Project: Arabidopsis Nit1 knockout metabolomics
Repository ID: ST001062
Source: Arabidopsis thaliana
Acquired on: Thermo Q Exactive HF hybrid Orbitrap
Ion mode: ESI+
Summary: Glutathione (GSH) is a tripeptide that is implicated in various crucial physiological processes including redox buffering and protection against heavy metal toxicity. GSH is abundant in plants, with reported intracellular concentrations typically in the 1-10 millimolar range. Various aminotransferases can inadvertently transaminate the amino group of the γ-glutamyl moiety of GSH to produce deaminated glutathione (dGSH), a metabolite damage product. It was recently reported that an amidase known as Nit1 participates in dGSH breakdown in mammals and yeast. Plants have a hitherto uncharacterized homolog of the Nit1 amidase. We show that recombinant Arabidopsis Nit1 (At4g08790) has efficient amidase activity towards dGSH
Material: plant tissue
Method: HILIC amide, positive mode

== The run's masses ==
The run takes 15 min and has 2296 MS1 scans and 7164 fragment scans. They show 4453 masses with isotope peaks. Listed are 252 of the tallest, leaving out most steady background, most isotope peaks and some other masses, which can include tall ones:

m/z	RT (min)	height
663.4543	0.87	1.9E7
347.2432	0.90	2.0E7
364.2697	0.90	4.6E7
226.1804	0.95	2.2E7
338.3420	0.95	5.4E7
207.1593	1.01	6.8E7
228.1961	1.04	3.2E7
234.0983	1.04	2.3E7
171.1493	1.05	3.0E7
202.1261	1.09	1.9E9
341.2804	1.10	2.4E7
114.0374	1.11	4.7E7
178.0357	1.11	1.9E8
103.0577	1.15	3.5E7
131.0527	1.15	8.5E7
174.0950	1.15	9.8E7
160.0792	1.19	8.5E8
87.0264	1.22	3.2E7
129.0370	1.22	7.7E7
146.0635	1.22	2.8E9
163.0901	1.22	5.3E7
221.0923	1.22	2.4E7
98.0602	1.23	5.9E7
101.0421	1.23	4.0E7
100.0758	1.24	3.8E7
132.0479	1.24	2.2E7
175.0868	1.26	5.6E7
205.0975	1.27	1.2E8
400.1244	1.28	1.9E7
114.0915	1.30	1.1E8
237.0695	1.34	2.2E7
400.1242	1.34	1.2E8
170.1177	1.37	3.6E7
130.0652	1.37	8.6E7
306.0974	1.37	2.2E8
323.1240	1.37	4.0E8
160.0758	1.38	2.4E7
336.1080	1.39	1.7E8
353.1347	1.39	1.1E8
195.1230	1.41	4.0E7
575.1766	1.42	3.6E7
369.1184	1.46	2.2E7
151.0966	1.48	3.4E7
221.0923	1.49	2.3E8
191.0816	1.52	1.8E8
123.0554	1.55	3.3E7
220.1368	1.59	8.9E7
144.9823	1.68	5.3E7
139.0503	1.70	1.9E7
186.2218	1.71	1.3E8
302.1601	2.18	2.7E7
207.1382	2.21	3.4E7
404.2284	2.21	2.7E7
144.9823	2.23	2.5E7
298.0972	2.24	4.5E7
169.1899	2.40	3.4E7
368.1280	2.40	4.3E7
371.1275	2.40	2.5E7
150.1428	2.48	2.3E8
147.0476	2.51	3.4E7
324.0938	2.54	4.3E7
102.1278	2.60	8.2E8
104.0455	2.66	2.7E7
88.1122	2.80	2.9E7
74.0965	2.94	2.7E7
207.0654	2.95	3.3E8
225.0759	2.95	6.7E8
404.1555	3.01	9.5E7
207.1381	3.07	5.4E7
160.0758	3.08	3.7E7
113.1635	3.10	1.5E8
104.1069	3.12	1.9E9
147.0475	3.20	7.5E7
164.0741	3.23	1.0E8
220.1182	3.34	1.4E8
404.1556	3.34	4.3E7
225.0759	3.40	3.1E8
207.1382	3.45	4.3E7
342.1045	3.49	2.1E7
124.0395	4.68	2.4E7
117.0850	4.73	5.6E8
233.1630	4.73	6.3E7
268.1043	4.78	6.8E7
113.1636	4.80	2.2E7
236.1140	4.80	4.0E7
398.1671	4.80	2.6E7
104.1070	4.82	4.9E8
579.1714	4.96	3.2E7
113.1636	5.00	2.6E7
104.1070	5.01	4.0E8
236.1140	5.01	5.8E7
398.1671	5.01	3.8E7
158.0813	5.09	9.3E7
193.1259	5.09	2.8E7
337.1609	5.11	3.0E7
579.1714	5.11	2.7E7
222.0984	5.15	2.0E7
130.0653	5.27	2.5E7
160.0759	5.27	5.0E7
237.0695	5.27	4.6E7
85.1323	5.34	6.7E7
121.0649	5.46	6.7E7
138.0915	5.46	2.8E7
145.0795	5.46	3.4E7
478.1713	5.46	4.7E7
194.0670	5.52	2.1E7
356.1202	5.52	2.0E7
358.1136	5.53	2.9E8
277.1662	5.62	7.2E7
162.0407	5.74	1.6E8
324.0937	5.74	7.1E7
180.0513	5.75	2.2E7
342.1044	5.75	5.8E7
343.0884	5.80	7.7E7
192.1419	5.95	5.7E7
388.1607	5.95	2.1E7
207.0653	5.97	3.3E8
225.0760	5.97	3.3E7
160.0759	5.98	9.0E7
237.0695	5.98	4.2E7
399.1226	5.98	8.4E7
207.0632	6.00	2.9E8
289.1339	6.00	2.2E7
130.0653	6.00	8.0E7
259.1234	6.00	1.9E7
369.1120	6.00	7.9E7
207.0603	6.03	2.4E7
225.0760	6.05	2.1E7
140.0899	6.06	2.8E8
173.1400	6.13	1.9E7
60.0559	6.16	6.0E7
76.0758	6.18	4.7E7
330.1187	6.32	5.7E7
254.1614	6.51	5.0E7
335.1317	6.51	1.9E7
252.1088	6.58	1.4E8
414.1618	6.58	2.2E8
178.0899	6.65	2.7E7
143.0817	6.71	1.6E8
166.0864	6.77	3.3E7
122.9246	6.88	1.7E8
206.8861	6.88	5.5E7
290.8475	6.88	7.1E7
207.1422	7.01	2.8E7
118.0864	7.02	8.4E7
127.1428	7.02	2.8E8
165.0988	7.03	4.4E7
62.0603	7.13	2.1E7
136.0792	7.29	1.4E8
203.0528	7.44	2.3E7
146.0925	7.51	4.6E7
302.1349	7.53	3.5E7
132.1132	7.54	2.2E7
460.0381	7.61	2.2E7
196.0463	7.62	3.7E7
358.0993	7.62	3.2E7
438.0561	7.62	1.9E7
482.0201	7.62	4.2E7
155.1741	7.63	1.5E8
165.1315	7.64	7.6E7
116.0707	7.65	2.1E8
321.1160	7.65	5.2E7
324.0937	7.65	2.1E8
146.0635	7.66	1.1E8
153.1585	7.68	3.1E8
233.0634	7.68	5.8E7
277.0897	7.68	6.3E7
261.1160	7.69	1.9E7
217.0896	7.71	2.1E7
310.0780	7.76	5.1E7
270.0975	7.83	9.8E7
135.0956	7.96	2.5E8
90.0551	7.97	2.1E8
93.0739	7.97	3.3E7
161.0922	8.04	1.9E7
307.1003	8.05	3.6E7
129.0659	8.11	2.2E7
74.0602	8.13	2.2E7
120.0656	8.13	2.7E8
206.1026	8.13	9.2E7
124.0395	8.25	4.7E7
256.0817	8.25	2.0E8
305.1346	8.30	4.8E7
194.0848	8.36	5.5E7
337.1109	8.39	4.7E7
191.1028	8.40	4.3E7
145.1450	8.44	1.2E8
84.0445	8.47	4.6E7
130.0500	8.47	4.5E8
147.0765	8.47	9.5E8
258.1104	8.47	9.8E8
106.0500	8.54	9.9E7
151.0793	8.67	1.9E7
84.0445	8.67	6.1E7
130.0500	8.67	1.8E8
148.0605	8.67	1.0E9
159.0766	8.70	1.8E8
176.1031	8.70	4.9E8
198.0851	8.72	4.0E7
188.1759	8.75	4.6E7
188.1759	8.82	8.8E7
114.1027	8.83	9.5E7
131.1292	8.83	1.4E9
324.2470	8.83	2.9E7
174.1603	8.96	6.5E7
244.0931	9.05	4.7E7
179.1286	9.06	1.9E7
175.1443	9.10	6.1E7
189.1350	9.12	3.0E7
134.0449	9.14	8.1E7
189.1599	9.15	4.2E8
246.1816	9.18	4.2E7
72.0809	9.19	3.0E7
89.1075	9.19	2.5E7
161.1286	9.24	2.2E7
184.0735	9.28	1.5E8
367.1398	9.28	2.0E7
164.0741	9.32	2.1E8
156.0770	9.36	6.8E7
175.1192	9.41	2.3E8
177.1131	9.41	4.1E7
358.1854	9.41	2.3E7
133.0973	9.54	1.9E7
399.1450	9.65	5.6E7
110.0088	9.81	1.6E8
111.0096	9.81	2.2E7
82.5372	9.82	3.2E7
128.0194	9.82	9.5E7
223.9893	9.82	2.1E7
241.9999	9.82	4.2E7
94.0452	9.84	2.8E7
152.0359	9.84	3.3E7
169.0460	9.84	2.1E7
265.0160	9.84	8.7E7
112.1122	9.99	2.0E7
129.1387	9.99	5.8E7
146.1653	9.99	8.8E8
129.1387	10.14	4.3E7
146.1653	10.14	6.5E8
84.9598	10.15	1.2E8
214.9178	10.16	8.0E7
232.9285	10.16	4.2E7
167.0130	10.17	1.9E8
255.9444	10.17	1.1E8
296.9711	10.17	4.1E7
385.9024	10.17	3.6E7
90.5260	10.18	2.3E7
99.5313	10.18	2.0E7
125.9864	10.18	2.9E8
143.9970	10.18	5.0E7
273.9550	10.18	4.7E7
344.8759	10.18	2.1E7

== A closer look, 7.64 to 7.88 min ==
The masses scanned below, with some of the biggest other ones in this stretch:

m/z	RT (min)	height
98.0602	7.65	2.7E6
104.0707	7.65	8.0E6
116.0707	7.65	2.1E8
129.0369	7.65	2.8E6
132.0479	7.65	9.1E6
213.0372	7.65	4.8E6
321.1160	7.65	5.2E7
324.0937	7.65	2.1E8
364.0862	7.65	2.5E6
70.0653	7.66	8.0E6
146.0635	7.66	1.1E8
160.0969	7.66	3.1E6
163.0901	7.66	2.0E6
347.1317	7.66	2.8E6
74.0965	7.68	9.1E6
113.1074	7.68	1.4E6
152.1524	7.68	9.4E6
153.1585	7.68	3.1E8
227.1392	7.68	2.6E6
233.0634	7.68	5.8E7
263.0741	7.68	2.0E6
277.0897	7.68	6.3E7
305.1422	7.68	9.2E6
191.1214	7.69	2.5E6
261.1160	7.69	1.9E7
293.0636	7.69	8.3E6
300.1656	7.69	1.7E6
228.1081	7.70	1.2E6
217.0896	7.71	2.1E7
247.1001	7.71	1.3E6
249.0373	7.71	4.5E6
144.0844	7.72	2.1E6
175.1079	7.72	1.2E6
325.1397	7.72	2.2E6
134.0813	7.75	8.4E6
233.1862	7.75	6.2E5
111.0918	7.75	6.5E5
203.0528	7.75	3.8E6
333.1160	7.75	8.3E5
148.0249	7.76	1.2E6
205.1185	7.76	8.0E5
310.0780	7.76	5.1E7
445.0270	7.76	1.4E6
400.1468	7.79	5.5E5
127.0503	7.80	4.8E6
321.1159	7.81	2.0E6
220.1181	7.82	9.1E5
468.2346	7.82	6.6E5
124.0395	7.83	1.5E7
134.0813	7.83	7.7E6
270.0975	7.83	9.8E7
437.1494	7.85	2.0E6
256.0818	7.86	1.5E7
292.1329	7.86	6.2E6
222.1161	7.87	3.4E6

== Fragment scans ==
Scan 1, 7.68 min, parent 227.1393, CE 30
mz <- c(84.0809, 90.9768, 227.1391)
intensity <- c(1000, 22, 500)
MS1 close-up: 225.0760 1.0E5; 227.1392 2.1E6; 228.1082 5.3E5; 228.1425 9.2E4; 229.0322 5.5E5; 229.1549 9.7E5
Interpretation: Likely formula C11H18N2O3 ([M+H]+, ion C11H19N2O3+). Class: Carboxylic acids and derivatives.
Candidates for C11H18N2O3 [M+H]+, with the chance of each:
- 1-(piperidine-2-carbonyl)pyrrolidine-2-carboxylic acid, O=C(O)C1CCCN1C(=O)C1CCCCN1: 0.39
- not listed: 0.61

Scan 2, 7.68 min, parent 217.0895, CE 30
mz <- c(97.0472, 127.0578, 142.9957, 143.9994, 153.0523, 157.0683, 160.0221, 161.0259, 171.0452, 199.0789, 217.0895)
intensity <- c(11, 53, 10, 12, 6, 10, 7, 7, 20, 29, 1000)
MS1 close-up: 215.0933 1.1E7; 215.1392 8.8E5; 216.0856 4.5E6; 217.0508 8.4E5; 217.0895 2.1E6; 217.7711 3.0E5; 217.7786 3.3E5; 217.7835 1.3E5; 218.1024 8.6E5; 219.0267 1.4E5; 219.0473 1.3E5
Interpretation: Losses from the precursor: H2O to 199.0789, C4H8 to 161.0259, C2H4O2 to 157.0683. Formula: undetermined. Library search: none.

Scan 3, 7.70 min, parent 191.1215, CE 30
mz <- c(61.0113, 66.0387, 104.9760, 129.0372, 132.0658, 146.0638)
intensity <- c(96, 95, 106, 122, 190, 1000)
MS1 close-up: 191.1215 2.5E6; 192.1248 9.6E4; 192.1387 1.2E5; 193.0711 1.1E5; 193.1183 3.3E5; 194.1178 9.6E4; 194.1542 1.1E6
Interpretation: Losses from the precursor: C2H7N to 146.0638. Peaks explained: 146.0638 C6H12NOS+, 61.0113 C2H5S+. Tentative composition C8H19N2OS+.
Candidates for C8H18N2OS [M+H]+, with the chance of each:
- prothiocarb, CCSC(=O)NCCCN(C)C: 0.14
- not listed: 0.86

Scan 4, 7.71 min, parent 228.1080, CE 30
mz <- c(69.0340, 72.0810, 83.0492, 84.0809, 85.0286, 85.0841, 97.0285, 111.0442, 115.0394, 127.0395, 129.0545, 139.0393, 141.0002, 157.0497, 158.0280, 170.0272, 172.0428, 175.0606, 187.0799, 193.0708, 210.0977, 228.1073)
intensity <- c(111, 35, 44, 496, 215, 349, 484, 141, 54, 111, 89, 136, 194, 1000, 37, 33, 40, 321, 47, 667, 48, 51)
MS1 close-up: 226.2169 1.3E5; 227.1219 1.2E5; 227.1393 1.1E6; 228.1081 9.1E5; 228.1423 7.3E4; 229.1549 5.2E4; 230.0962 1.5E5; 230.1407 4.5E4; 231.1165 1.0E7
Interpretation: Fragment formulas: 193.0708 C7H13O6+, 175.0606 C7H11O5+, 157.0497 C7H9O4+, 111.0442 C6H7O2+, 97.0285 C5H5O2+, 85.0286 C4H5O2+. The ion is C7H18NO7+.

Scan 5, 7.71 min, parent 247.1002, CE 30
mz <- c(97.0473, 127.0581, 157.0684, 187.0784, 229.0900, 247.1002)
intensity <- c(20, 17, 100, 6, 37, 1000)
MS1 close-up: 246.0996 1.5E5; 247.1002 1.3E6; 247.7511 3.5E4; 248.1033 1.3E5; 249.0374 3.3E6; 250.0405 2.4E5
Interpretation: Losses from the precursor: H2O to 229.0900. Tentative formulas, best first: C11H19O4S+ 0.88. If right, neutral C11H18O4S, [M+H]+. If C11H19O4S+: assigned product ions: 229.0900 C11H17O3S+, 157.0684 C8H13OS+. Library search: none.

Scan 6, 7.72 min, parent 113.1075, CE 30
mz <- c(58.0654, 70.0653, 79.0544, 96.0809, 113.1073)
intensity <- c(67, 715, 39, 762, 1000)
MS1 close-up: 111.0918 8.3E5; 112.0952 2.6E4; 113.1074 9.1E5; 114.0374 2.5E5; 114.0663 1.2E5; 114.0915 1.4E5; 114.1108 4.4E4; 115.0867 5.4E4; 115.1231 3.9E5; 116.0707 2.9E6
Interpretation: Peaks explained: 96.0809 C6H10N+, 70.0653 C4H8N+, 58.0654 C3H8N+. Likely formula C6H12N2 ([M+H]+, ion C6H13N2+).

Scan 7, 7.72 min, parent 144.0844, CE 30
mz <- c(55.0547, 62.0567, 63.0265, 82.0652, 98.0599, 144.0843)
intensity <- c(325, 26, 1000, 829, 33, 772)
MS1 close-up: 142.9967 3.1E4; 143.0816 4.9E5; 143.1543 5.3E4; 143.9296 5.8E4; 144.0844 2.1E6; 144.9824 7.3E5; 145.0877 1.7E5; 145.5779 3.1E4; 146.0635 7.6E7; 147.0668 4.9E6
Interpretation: Peaks explained: 82.0652 C5H8N+, 63.0265 C2H7S+, 55.0547 C4H7+. Likely formula C7H14NS ([M]+, ion C7H14NS+).
Candidates for C7H14NS [M]+, with the chance of each:
- C[S+](C)CCCCC#N (in silico): 0.20
- not listed: 0.80

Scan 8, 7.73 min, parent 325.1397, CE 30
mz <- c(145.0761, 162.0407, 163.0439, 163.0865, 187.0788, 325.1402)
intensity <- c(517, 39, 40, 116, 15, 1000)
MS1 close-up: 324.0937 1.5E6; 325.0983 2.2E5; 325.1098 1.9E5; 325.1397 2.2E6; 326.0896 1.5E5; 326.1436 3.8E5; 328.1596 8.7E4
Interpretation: Fragment formulas: 163.0865 C9H11N2O+, 145.0761 C9H9N2+. Likely formula C15H20N2O6 ([M+H]+, ion C15H21N2O6+).

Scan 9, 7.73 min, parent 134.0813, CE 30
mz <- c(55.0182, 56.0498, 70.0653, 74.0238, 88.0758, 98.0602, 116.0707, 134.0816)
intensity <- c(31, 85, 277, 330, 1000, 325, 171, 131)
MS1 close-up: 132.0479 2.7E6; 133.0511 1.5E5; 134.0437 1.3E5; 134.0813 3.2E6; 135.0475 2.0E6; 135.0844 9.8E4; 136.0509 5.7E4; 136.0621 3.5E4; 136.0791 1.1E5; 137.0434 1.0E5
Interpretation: Assigned ions: 98.0602 C5H8NO+, 88.0758 C4H10NO+, 74.0238 C2H4NO2+. Likely formula C5H11NO3 ([M+H]+, ion C5H12NO3+).
Candidates for C5H11NO3 [M+H]+, with the chance of each:
- 2-amino-4-hydroxypentanoic acid, CC(O)CC(N)C(=O)O: 0.48
- CCC(O)C(N)C(=O)O: 0.05
- not listed: 0.47

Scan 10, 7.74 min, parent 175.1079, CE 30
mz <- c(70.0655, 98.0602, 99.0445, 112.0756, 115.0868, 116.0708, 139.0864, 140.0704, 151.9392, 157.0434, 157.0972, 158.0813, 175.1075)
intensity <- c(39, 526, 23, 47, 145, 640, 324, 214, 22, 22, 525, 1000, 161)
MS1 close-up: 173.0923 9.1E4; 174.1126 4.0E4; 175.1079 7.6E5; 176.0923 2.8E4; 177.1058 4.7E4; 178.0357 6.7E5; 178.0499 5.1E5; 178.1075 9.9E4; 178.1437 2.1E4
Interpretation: Peaks explained: 158.0813 C7H12NO3+, 116.0708 C5H10NO2+. Likely formula C7H14N2O3 ([M+H]+, ion C7H15N2O3+). Class: Carboxylic acids and derivatives.

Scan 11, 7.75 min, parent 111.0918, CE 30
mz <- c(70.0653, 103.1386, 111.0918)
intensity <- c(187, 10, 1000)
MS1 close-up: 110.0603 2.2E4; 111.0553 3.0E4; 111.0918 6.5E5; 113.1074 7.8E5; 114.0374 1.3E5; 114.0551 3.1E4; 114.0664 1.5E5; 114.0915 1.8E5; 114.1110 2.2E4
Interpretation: The ion is C6H11N2+. May be an in-source fragment.

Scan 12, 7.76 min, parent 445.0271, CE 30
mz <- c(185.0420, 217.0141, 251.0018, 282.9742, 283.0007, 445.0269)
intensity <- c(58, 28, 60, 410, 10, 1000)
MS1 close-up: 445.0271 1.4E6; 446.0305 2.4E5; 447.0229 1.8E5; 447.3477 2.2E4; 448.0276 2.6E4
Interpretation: Losses from the precursor: C6H10O5 to 282.9742. Formula: undetermined. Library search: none.

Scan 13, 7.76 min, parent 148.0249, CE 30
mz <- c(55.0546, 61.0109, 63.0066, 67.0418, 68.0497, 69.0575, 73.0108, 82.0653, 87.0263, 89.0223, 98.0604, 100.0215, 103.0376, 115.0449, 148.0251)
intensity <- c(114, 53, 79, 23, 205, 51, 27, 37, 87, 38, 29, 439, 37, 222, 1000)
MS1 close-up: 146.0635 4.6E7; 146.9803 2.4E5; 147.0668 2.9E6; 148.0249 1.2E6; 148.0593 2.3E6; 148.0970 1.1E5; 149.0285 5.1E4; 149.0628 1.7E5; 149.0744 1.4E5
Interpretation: Losses from the precursor: CH4S to 100.0215. Tentative composition C5H10NS2+. The call may need more than this one scan. The spectrum may be mixed.

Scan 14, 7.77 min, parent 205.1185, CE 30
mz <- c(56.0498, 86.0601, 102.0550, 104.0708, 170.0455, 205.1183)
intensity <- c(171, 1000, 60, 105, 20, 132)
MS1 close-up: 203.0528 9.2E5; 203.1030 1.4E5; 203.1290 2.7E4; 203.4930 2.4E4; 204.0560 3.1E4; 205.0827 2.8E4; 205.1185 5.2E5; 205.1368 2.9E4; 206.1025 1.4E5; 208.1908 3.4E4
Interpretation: Fragments: 104.0708 C4H10NO2+, 102.0550 C4H8NO2+, 86.0601 C4H8NO+, 56.0498 C3H6N+. Likely formula C8H16N2O4 ([M+H]+, ion C8H17N2O4+). Class: Carboxylic acids and derivatives.

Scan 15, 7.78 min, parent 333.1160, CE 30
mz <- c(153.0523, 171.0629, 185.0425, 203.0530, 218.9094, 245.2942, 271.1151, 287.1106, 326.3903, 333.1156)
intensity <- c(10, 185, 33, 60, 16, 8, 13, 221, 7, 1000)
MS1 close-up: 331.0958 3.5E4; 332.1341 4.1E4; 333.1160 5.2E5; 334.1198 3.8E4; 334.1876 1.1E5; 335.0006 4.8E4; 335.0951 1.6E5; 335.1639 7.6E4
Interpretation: Assigned product ions: 287.1106 C11H20NaO7+, 171.0629 C6H12NaO4+. Likely formula C12H22O9 ([M+Na]+, ion C12H22NaO9+).

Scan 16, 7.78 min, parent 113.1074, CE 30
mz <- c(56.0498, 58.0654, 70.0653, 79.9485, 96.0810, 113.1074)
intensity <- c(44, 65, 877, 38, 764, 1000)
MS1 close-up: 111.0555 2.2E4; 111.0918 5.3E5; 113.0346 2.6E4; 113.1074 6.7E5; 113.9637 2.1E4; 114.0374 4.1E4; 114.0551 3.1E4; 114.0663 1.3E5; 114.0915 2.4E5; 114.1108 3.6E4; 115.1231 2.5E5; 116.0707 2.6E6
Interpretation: Fragments: 96.0810 C6H10N+, 70.0653 C4H8N+. The ion is C6H13N2+.

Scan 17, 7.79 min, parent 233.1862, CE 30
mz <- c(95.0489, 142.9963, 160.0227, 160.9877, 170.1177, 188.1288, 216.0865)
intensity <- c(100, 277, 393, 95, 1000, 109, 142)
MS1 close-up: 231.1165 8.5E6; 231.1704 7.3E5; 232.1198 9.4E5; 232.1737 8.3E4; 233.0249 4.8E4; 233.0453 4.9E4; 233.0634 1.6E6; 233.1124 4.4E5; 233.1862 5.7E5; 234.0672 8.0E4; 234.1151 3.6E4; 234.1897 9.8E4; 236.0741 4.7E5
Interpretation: Likely formula C11H21NO3 ([M+NH4]+, ion C11H25N2O3+). The spectrum may be mixed.
Candidates for C11H21NO3 [M+NH4]+, with the chance of each:
- CN(C)C(=O)CCCCCCCC(=O)O (in silico): 0.08
- ethyl 9-amino-9-oxononanoate, CCOC(=O)CCCCCCCC(N)=O: 0.06
- not listed: 0.86

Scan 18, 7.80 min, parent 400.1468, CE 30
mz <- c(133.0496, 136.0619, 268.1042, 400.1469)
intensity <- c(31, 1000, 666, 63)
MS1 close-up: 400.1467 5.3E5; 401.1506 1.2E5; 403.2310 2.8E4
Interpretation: Losses from the precursor: C5H8O4 to 268.1042. Assigned product ions: 268.1042 C10H14N5O4+, 136.0619 C5H6N5+. Tentatively Nc1ncnc2c1ncn2C1OC(COC2OC(CO)C(O)C2O)C(O)C1O or a related isomer (C15H21N5O8, [M+H]+). Class: Purine nucleosides.
Candidates for C15H21N5O8 [M+H]+, with the chance of each:
- Nc1ncnc2c1ncn2C1OC(COC2OC(CO)C(O)C2O)C(O)C1O: 0.34
- Nc1ncnc2c1ncn2C1OC(CO)C(OC2OC(CO)C(O)C2O)C1O: 0.18
- Nc1ncnc2c1ncn2C1OC(CO)C(O)C1OC1OC(CO)C(O)C1O: 0.11
- Nc1ncnc2c1ncn2C1OC(COC2OCC(O)C(O)C2O)C(O)C1O: 0.04
- OCC1OC(Nc2ncnc3c2ncn3C2OC(CO)C(O)C2O)C(O)C1O: 0.04
- not listed: 0.29

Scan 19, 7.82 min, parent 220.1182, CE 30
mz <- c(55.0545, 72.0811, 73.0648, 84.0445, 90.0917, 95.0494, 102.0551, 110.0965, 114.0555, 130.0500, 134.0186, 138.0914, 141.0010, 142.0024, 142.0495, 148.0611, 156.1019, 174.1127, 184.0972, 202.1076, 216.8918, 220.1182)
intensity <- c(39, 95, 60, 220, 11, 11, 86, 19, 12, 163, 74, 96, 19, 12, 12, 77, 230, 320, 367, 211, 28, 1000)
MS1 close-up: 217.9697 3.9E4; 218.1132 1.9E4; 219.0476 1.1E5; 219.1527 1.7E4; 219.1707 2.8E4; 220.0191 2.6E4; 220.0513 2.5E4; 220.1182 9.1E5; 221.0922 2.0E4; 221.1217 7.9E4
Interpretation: Peaks explained: 202.1076 C9H16NO4+, 184.0972 C9H14NO3+, 174.1127 C8H16NO3+, 156.1019 C8H14NO2+, 130.0500 C5H8NO3+, 84.0445 C4H6NO+. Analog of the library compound (CC(CO)NC(CCC(=O)O)C(=O)O); mass difference +14.0157, +CH2. Likely C9H17NO5, observed as [M+H]+. Suggests one more CH2 (methylated form or homolog). The link is tentative.

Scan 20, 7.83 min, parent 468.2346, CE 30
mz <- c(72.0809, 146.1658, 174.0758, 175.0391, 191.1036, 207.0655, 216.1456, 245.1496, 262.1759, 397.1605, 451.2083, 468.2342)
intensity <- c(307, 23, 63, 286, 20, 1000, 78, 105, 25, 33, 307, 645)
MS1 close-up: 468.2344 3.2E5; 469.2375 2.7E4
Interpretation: Fragments: 451.2083 C22H31N2O8+, 245.1496 C11H21N2O4+, 207.0655 C11H11O4+, 175.0391 C10H7O3+, 174.0758 C7H12NO4+, 72.0809 C4H10N+. The ion is C22H34N3O8+. Class: Phenols.

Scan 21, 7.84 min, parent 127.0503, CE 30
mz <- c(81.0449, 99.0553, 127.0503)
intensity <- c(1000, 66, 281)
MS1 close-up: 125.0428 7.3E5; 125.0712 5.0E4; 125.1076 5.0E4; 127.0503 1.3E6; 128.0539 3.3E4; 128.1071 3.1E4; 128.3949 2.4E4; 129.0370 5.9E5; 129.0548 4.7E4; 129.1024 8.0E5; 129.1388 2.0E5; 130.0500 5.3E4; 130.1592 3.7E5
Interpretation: Assigned product ions: 99.0553 C4H7N2O+, 81.0449 C4H5N2+. Likely formula C5H6N2O2 ([M+H]+, ion C5H7N2O2+).
Candidates for C5H6N2O2 [M+H]+, with the chance of each:
- 4-imidazoleacetic acid, O=C(O)Cc1cnc[nH]1: 0.14
- 1-Imidazoleacetic acid, O=C(O)Cn1ccnc1: 0.12
- not listed: 0.74

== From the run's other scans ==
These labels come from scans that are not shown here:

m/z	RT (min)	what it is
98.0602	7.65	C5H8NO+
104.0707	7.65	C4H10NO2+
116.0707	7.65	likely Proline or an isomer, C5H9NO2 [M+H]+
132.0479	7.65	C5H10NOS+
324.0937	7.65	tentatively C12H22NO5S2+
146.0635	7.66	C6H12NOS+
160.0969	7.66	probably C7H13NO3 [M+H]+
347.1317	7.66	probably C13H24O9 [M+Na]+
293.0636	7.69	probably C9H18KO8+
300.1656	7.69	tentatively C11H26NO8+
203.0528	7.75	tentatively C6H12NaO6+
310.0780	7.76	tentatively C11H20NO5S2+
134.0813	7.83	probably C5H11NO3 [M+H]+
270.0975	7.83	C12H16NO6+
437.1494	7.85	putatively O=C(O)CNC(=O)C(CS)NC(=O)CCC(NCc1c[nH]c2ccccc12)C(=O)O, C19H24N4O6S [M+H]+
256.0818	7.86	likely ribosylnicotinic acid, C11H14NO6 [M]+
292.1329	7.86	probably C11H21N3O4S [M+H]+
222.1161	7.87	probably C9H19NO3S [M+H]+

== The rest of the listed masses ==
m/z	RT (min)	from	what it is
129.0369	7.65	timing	probably [M+H-NH3]+ of the molecule that gives 146.0635 (C6H11NOS)
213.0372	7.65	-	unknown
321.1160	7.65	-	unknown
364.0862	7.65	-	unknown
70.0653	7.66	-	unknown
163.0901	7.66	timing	probably [M+NH4]+ of the molecule that gives 146.0635 (C6H11NOS)
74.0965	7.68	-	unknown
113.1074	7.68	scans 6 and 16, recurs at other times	probably C6H12N2 [M+H]+ (perhaps background, or a peak's tail)
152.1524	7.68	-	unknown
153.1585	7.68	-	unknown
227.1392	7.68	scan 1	probably C11H18N2O3 [M+H]+
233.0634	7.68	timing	probably [M+Na]+ of the molecule that gives 228.1081 (C7H14O7)
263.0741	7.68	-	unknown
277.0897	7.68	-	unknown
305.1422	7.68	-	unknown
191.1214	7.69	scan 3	tentatively C8H19N2OS+
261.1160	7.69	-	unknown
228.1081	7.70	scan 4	C7H18NO7+, which with 233.0634 and 249.0373 fits [M+NH4]+ of C7H14O7
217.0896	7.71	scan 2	unknown
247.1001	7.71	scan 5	unknown
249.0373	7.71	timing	probably [M+K]+ of the molecule that gives 228.1081 (C7H14O7)
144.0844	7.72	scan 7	probably C7H14NS [M]+
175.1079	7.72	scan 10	probably C7H14N2O3 [M+H]+
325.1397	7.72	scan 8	probably C15H20N2O6 [M+H]+
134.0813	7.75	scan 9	probably C5H11NO3 [M+H]+
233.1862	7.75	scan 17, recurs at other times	probably C11H21NO3 [M+NH4]+ (the spectrum may be mixed) (perhaps background, or a peak's tail)
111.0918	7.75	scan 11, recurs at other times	probably C6H11N2+ (perhaps background, or a peak's tail)
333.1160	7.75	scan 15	probably C12H22O9 [M+Na]+
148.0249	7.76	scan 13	tentatively C5H10NS2+ (the spectrum may be mixed)
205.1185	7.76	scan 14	probably C8H16N2O4 [M+H]+
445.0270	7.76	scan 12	unknown
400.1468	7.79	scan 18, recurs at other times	tentatively Nc1ncnc2c1ncn2C1OC(COC2OC(CO)C(O)C2O)C(O)C1O or an isomer, C15H21N5O8 [M+H]+ (perhaps background, or a peak's tail)
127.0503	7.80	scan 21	probably C5H6N2O2 [M+H]+
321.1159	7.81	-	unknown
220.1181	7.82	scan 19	probably C9H17NO5 [M+H]+
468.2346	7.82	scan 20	C22H34N3O8+
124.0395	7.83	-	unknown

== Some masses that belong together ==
- At 7.66 min, 3 masses probably come from one molecule, C6H11NOS: 146.0635 [M+H]+, 163.0901 [M+NH4]+ and 129.0369 [M+H-NH3]+.
- At 7.70 min, 3 masses probably come from one molecule, C7H14O7: 228.1081 [M+NH4]+, 233.0634 [M+Na]+ and 249.0373 [M+K]+.